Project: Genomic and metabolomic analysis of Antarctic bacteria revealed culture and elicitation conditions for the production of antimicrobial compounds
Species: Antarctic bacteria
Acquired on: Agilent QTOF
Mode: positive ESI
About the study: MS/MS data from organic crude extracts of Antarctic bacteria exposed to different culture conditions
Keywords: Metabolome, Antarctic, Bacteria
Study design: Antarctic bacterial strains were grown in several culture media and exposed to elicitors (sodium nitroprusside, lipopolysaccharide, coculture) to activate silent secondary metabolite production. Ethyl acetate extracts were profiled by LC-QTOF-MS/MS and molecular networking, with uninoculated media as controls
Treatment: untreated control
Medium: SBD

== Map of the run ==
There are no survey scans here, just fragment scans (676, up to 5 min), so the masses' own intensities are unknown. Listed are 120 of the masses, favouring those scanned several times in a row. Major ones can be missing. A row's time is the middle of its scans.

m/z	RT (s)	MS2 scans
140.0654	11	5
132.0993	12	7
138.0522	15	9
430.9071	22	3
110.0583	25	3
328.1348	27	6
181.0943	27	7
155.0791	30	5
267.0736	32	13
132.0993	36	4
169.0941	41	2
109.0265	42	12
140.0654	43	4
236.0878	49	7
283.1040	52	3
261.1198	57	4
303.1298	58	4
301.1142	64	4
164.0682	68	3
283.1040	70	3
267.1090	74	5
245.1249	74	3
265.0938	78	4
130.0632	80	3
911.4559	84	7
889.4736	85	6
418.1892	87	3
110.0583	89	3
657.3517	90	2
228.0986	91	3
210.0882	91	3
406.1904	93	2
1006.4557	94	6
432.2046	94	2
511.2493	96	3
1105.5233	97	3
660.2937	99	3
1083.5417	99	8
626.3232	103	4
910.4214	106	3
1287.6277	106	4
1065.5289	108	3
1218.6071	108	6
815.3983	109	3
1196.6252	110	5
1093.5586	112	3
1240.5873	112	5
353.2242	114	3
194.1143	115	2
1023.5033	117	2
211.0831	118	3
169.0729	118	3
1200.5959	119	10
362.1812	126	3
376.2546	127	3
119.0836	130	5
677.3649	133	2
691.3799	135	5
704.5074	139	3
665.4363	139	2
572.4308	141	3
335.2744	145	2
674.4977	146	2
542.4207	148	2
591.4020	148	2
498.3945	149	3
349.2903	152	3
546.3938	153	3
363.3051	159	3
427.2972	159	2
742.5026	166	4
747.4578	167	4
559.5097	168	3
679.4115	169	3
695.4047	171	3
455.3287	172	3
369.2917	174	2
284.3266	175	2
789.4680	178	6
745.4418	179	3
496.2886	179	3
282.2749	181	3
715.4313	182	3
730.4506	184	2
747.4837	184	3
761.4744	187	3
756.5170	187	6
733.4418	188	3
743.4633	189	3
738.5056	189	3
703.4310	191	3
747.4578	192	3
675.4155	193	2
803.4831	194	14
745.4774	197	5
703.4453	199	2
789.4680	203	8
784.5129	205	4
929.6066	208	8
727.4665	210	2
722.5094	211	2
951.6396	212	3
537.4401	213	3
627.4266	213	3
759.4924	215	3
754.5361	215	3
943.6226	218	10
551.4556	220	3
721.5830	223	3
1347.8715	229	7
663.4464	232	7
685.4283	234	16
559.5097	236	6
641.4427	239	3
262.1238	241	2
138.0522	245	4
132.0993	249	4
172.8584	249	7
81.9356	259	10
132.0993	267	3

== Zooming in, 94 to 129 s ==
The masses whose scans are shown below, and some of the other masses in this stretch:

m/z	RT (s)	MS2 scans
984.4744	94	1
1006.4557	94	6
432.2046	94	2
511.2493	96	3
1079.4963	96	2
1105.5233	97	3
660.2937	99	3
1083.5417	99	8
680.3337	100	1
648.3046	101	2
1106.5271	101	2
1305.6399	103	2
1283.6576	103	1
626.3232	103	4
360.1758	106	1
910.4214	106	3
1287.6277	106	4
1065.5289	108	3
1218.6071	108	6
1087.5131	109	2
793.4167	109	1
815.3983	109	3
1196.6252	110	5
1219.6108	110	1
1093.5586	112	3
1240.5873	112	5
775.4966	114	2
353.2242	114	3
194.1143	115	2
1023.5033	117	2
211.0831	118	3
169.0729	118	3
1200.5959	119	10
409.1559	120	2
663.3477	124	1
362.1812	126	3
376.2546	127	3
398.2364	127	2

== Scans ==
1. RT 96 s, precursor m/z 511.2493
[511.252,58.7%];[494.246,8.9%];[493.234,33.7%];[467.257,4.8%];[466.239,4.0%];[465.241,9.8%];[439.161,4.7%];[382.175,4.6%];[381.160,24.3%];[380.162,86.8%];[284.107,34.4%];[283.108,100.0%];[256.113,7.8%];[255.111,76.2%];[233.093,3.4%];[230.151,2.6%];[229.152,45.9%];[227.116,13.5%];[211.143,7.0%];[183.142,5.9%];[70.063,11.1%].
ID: Tentative composition C27H35N4O6+.
Fragment ions: 211.143 = C11H19N2O2+; 227.116 = C14H15N2O+; 229.152 = C11H21N2O3+; 255.111 = C15H15N2O2+; 283.108 = C16H15N2O3+; 381.160 = C25H21N2O2+; 439.161 = C22H23N4O6+ (loss of C5H12); 511.252 = precursor

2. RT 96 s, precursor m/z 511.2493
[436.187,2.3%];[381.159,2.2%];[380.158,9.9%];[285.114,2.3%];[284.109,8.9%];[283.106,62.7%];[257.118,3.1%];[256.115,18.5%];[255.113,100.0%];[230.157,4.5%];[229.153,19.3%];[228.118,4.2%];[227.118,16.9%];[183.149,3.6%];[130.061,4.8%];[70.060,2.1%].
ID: Likely formula C27H34N4O6 ([M+H]+, ion C27H35N4O6+). A better scan would help confirm this.
Fragment ions: 130.061 = C4H8N3O2+; 227.118 = C14H15N2O+; 228.118 = C6H18N3O6+; 229.153 = C11H21N2O3+; 255.113 = C15H15N2O2+; 283.106 = C16H15N2O3+; 380.158 = C21H22N3O4+

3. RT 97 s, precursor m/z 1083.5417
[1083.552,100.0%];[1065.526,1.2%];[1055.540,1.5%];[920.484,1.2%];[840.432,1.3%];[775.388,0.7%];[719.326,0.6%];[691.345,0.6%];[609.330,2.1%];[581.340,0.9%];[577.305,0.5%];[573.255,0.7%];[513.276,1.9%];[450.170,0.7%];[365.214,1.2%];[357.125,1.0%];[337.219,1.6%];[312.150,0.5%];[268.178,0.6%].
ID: Precursor loses H2O to 1065.526, CO to 1055.540.

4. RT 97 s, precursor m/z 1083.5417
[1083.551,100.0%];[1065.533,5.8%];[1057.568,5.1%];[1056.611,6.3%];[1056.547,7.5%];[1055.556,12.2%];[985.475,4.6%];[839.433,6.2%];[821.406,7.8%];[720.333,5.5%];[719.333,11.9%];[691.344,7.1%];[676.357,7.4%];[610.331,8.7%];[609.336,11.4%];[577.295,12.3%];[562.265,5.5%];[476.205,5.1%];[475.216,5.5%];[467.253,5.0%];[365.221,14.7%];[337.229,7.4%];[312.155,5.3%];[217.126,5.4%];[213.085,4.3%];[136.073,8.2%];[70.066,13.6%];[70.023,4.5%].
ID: Precursor loses H2O to 1065.533. By mass alone: 70.066 C4H8N+. Often a marker: 70.066 (proline immonium); isomers are possible.

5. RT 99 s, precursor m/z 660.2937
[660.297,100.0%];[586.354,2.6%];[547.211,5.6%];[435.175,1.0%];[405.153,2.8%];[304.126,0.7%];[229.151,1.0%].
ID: Tentatively CC(C)CC(N)C(=O)N1CCCC1C(=O)NC(Cc1ccccc1)C(=O)NC(Cc1ccccc1)C(=O)NC(CC(=O)O)C(=O)O or a related isomer (C33H43N5O8, [M+Na]+).
Fragment ions: 229.151 = C9H22N2NaO3+; 660.297 = precursor

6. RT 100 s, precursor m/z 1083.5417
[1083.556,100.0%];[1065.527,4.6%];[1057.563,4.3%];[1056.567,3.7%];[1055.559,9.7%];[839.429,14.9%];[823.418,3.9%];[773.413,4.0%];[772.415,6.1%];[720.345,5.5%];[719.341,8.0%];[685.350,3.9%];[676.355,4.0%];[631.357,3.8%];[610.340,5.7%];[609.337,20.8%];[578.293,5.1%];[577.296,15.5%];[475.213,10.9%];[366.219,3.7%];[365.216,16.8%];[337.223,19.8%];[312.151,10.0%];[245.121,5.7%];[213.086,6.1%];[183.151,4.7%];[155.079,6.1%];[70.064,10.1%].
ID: Precursor loses H2O to 1065.527. By mass alone: 70.064 C4H8N+. Often a marker: 70.064 (proline immonium); isomers are possible.

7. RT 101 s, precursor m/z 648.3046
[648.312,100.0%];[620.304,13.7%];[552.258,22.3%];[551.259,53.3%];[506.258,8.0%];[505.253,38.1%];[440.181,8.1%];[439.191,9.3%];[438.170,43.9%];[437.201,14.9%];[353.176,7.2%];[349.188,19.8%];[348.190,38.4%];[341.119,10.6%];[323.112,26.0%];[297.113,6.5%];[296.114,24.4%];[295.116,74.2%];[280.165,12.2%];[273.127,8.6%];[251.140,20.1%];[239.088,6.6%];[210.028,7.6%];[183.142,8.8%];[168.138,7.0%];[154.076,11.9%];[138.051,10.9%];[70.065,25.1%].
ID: Tentative composition C31H43N7NaO7+. Another ion of the same compound would help confirm this.
Fragment ions: 70.065 = C4H8N+; 168.138 = C10H18NO+; 648.312 = precursor

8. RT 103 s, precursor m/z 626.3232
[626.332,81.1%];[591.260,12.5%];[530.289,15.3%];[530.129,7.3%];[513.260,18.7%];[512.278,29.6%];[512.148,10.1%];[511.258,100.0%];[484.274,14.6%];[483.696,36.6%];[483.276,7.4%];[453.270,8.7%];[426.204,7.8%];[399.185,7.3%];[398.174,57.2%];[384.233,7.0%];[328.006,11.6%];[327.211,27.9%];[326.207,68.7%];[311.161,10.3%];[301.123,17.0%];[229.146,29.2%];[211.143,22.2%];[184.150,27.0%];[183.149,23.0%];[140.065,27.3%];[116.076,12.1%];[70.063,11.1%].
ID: Likely formula C31H43N7O7 ([M+H]+, ion C31H44N7O7+). A better scan would help confirm this.
Fragment ions: 183.149 = C10H19N2O+; 211.143 = C11H19N2O2+; 399.185 = C17H27N4O7+; 626.332 = precursor

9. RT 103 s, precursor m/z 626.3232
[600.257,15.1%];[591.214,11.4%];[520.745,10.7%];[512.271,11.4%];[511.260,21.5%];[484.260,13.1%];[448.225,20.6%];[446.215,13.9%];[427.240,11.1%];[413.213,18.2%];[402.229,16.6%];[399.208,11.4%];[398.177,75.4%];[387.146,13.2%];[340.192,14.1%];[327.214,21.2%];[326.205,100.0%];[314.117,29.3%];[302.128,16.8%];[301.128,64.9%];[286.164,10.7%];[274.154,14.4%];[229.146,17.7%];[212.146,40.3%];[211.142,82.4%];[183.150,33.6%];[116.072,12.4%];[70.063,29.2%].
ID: Likely formula C31H43N7O7 ([M+H]+, ion C31H44N7O7+). A better scan would help confirm this.
Fragment ions: 183.150 = C10H19N2O+; 211.142 = C11H19N2O2+; 274.154 = C15H20N3O2+; 302.128 = C19H16N3O+; 398.177 = C15H24N7O6+; 511.260 = C26H35N6O5+

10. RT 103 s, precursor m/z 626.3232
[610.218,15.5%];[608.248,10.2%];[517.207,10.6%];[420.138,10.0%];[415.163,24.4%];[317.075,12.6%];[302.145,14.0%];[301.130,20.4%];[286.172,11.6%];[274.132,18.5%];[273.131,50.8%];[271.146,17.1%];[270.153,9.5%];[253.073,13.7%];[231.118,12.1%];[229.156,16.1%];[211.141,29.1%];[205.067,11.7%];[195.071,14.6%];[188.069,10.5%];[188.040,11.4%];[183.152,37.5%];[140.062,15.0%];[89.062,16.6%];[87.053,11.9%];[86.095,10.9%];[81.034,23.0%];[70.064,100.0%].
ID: Likely formula C31H43N7O7 ([M+H]+, ion C31H44N7O7+). A better scan would help confirm this.
Fragment ions: 70.064 = C4H8N+; 81.034 = C5H5O+; 86.095 = C5H12N+; 195.071 = C4H11N4O5+; 271.146 = C21H19+; 302.145 = C11H20N5O5+; 415.163 = C20H23N4O6+

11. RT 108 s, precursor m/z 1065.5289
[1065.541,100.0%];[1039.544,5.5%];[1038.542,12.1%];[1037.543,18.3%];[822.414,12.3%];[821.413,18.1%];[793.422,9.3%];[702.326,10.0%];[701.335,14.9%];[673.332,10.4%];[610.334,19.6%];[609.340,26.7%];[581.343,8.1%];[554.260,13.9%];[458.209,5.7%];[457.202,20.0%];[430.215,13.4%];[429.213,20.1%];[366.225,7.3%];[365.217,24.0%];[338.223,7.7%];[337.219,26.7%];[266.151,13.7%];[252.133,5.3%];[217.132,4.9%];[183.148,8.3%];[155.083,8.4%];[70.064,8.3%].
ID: By mass alone: 70.064 C4H8N+. Often a marker: 70.064 (proline immonium); isomers are possible.

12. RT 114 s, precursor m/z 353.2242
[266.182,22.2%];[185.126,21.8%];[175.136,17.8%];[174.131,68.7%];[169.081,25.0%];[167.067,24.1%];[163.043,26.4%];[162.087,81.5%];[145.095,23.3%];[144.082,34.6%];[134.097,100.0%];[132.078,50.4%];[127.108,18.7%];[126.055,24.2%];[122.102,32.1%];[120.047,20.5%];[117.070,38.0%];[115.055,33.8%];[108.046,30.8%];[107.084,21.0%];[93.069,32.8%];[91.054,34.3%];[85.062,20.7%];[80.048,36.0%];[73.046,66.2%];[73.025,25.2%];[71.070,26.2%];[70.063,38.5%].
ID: By mass alone: 117.070 C9H9+, 115.055 C9H7+, 91.054 C7H7+, 70.063 C4H8N+. Often a marker: 91.054 (benzyl or tropylium), 70.063 (proline immonium); isomers are possible.

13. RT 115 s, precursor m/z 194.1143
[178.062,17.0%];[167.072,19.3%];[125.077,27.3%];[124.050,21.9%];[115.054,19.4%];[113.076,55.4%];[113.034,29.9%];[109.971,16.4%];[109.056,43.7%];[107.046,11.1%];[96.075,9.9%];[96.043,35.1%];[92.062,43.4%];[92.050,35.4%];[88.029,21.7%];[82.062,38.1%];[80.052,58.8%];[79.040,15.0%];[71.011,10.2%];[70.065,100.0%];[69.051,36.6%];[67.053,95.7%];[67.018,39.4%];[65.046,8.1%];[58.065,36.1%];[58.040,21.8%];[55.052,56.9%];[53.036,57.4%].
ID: By mass alone: 71.011 C3H3O2+, 70.065 C4H8N+, 58.065 C3H8N+. Often a marker: 70.065 (proline immonium); isomers are possible.

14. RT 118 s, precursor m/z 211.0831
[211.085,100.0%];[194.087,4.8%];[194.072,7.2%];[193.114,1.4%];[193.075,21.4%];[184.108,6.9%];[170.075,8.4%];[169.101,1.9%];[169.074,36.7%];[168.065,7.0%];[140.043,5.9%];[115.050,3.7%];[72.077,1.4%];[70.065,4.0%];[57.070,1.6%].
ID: Precursor loses C2H2O to 169.074, C2H8NO4P to 70.065. By mass alone: 70.065 C4H8N+.

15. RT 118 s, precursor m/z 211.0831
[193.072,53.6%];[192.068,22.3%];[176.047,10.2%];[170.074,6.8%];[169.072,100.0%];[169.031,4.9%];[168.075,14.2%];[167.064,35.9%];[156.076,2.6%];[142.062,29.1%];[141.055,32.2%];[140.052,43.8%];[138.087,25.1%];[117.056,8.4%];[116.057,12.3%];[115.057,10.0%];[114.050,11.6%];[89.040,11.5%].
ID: Precursor loses H2O to 193.072, H2O + NH3 to 176.047, C2H2O to 169.072.

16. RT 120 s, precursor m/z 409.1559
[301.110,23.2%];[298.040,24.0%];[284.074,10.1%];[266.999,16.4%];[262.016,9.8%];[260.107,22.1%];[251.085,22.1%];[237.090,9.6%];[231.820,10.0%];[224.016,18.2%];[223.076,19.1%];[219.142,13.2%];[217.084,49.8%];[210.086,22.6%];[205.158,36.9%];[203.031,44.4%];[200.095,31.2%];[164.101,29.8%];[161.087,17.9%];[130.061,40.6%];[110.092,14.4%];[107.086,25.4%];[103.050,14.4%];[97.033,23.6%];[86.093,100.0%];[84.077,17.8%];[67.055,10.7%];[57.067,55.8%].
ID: By mass alone: 107.086 C8H11+, 67.055 C5H7+.

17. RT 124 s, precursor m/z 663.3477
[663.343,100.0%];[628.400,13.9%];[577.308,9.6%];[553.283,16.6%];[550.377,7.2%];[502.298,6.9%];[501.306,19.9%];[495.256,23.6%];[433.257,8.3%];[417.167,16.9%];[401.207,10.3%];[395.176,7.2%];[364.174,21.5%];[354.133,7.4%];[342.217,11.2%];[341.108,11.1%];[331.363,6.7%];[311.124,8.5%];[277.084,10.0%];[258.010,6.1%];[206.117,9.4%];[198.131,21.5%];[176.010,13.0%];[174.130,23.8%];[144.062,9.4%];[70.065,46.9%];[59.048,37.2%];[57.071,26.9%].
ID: By mass alone: 70.065 C4H8N+, 59.048 C3H7O+, 57.071 C4H9+. Often a marker: 70.065 (proline immonium); isomers are possible.

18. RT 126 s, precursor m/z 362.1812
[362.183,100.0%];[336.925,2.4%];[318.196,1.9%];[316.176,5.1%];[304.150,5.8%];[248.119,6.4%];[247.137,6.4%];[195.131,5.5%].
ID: Tentative composition C16H28NO8+. Another ion of the same compound would help confirm this.

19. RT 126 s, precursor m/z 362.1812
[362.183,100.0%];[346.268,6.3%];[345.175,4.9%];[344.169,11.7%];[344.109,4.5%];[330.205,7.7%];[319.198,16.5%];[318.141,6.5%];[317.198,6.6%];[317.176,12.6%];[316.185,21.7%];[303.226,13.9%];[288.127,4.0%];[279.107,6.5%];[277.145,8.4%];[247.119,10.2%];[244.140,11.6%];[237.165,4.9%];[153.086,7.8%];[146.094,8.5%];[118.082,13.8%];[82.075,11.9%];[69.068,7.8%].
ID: Precursor loses H2O to 344.169. By mass alone: 69.068 C5H9+.

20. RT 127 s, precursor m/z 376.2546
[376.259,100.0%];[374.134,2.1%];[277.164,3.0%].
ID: [M+H]+ of C21H33N3O3; best candidate, uncertain: CC(C)(C)C(=O)Nc1cc(NC(=O)C(C)(C)C)cc(NC(=O)C(C)(C)C)c1. A better scan would help confirm this.
Chance of each structure for C21H33N3O3 [M+H]+: CC(C)(C)C(=O)Nc1cc(NC(=O)C(C)(C)C)cc(NC(=O)C(C)(C)C)c1: 0.64; none of these: 0.36

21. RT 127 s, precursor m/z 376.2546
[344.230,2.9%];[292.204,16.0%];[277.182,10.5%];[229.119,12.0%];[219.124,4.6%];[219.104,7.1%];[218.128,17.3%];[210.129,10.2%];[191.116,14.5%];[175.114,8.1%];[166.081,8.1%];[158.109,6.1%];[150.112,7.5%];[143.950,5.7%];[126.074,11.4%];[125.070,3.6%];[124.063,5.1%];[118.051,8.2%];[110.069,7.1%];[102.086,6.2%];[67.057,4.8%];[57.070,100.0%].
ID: [M+H]+ of C21H33N3O3; best candidate, uncertain: CC(C)(C)C(=O)Nc1cc(NC(=O)C(C)(C)C)cc(NC(=O)C(C)(C)C)c1. A better scan would help confirm this.
Fragment ions: 57.070 = C4H9+; 110.069 = C5H8N3+; 150.112 = C6H16NO3+; 191.116 = C11H15N2O+; 218.128 = C12H16N3O+
Chance of each structure for C21H33N3O3 [M+H]+: CC(C)(C)C(=O)Nc1cc(NC(=O)C(C)(C)C)cc(NC(=O)C(C)(C)C)c1: 0.59; none of these: 0.41

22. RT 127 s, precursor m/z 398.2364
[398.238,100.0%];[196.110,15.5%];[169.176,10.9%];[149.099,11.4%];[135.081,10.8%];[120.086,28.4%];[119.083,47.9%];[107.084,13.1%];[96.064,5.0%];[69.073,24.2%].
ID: Elutes with scan 20, and the two masses fit one molecule, C21H33N3O3, as [M+H]+ there and [M+Na]+ here. So this ion is probably C21H33N3NaO3+.
Fragment ions: 135.081 = C9H11O+; 398.238 = precursor

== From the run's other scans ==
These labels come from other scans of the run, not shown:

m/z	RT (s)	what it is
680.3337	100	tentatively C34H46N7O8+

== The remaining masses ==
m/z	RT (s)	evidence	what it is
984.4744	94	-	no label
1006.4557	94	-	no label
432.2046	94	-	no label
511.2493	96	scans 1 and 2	probably C27H34N4O6 [M+H]+
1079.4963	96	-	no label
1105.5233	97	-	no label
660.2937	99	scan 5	tentatively CC(C)CC(N)C(=O)N1CCCC1C(=O)NC(Cc1ccccc1)C(=O)NC(Cc1ccccc1)C(=O)NC(CC(=O)O)C(=O)O or an isomer, C33H43N5O8 [M+Na]+
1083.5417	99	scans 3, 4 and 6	no label
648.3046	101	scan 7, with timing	probably [M+Na]+ of the molecule that gives 626.3232 (C31H43N7O7)
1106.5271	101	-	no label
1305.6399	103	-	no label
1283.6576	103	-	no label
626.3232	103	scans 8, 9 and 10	probably C31H43N7O7 [M+H]+
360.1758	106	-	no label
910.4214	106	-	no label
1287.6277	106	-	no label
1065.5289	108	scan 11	no label
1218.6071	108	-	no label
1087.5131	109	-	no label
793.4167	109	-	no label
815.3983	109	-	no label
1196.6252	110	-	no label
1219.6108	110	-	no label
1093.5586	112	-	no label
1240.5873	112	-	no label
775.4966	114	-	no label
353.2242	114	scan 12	no label
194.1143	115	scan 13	no label
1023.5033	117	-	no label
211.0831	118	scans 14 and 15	no label
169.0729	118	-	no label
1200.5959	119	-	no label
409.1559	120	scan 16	no label
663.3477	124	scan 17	no label
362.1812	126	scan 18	tentatively C16H28NO8+
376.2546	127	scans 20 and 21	tentatively CC(C)(C)C(=O)Nc1cc(NC(=O)C(C)(C)C)cc(NC(=O)C(C)(C)C)c1, C21H33N3O3 [M+H]+, usually a lab contaminant
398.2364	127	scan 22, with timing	probably [M+Na]+ of the molecule that gives 376.2546 (C21H33N3O3), usually a lab contaminant

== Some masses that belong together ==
- At 103 s, 2 masses probably come from one molecule, C31H43N7O7: 626.3232 [M+H]+ and 648.3046 [M+Na]+.
- At 127 s, 2 masses probably come from one molecule, tentatively CC(C)(C)C(=O)Nc1cc(NC(=O)C(C)(C)C)cc(NC(=O)C(C)(C)C)c1 (C21H33N3O3), usually a lab contaminant: 376.2546 [M+H]+ and 398.2364 [M+Na]+.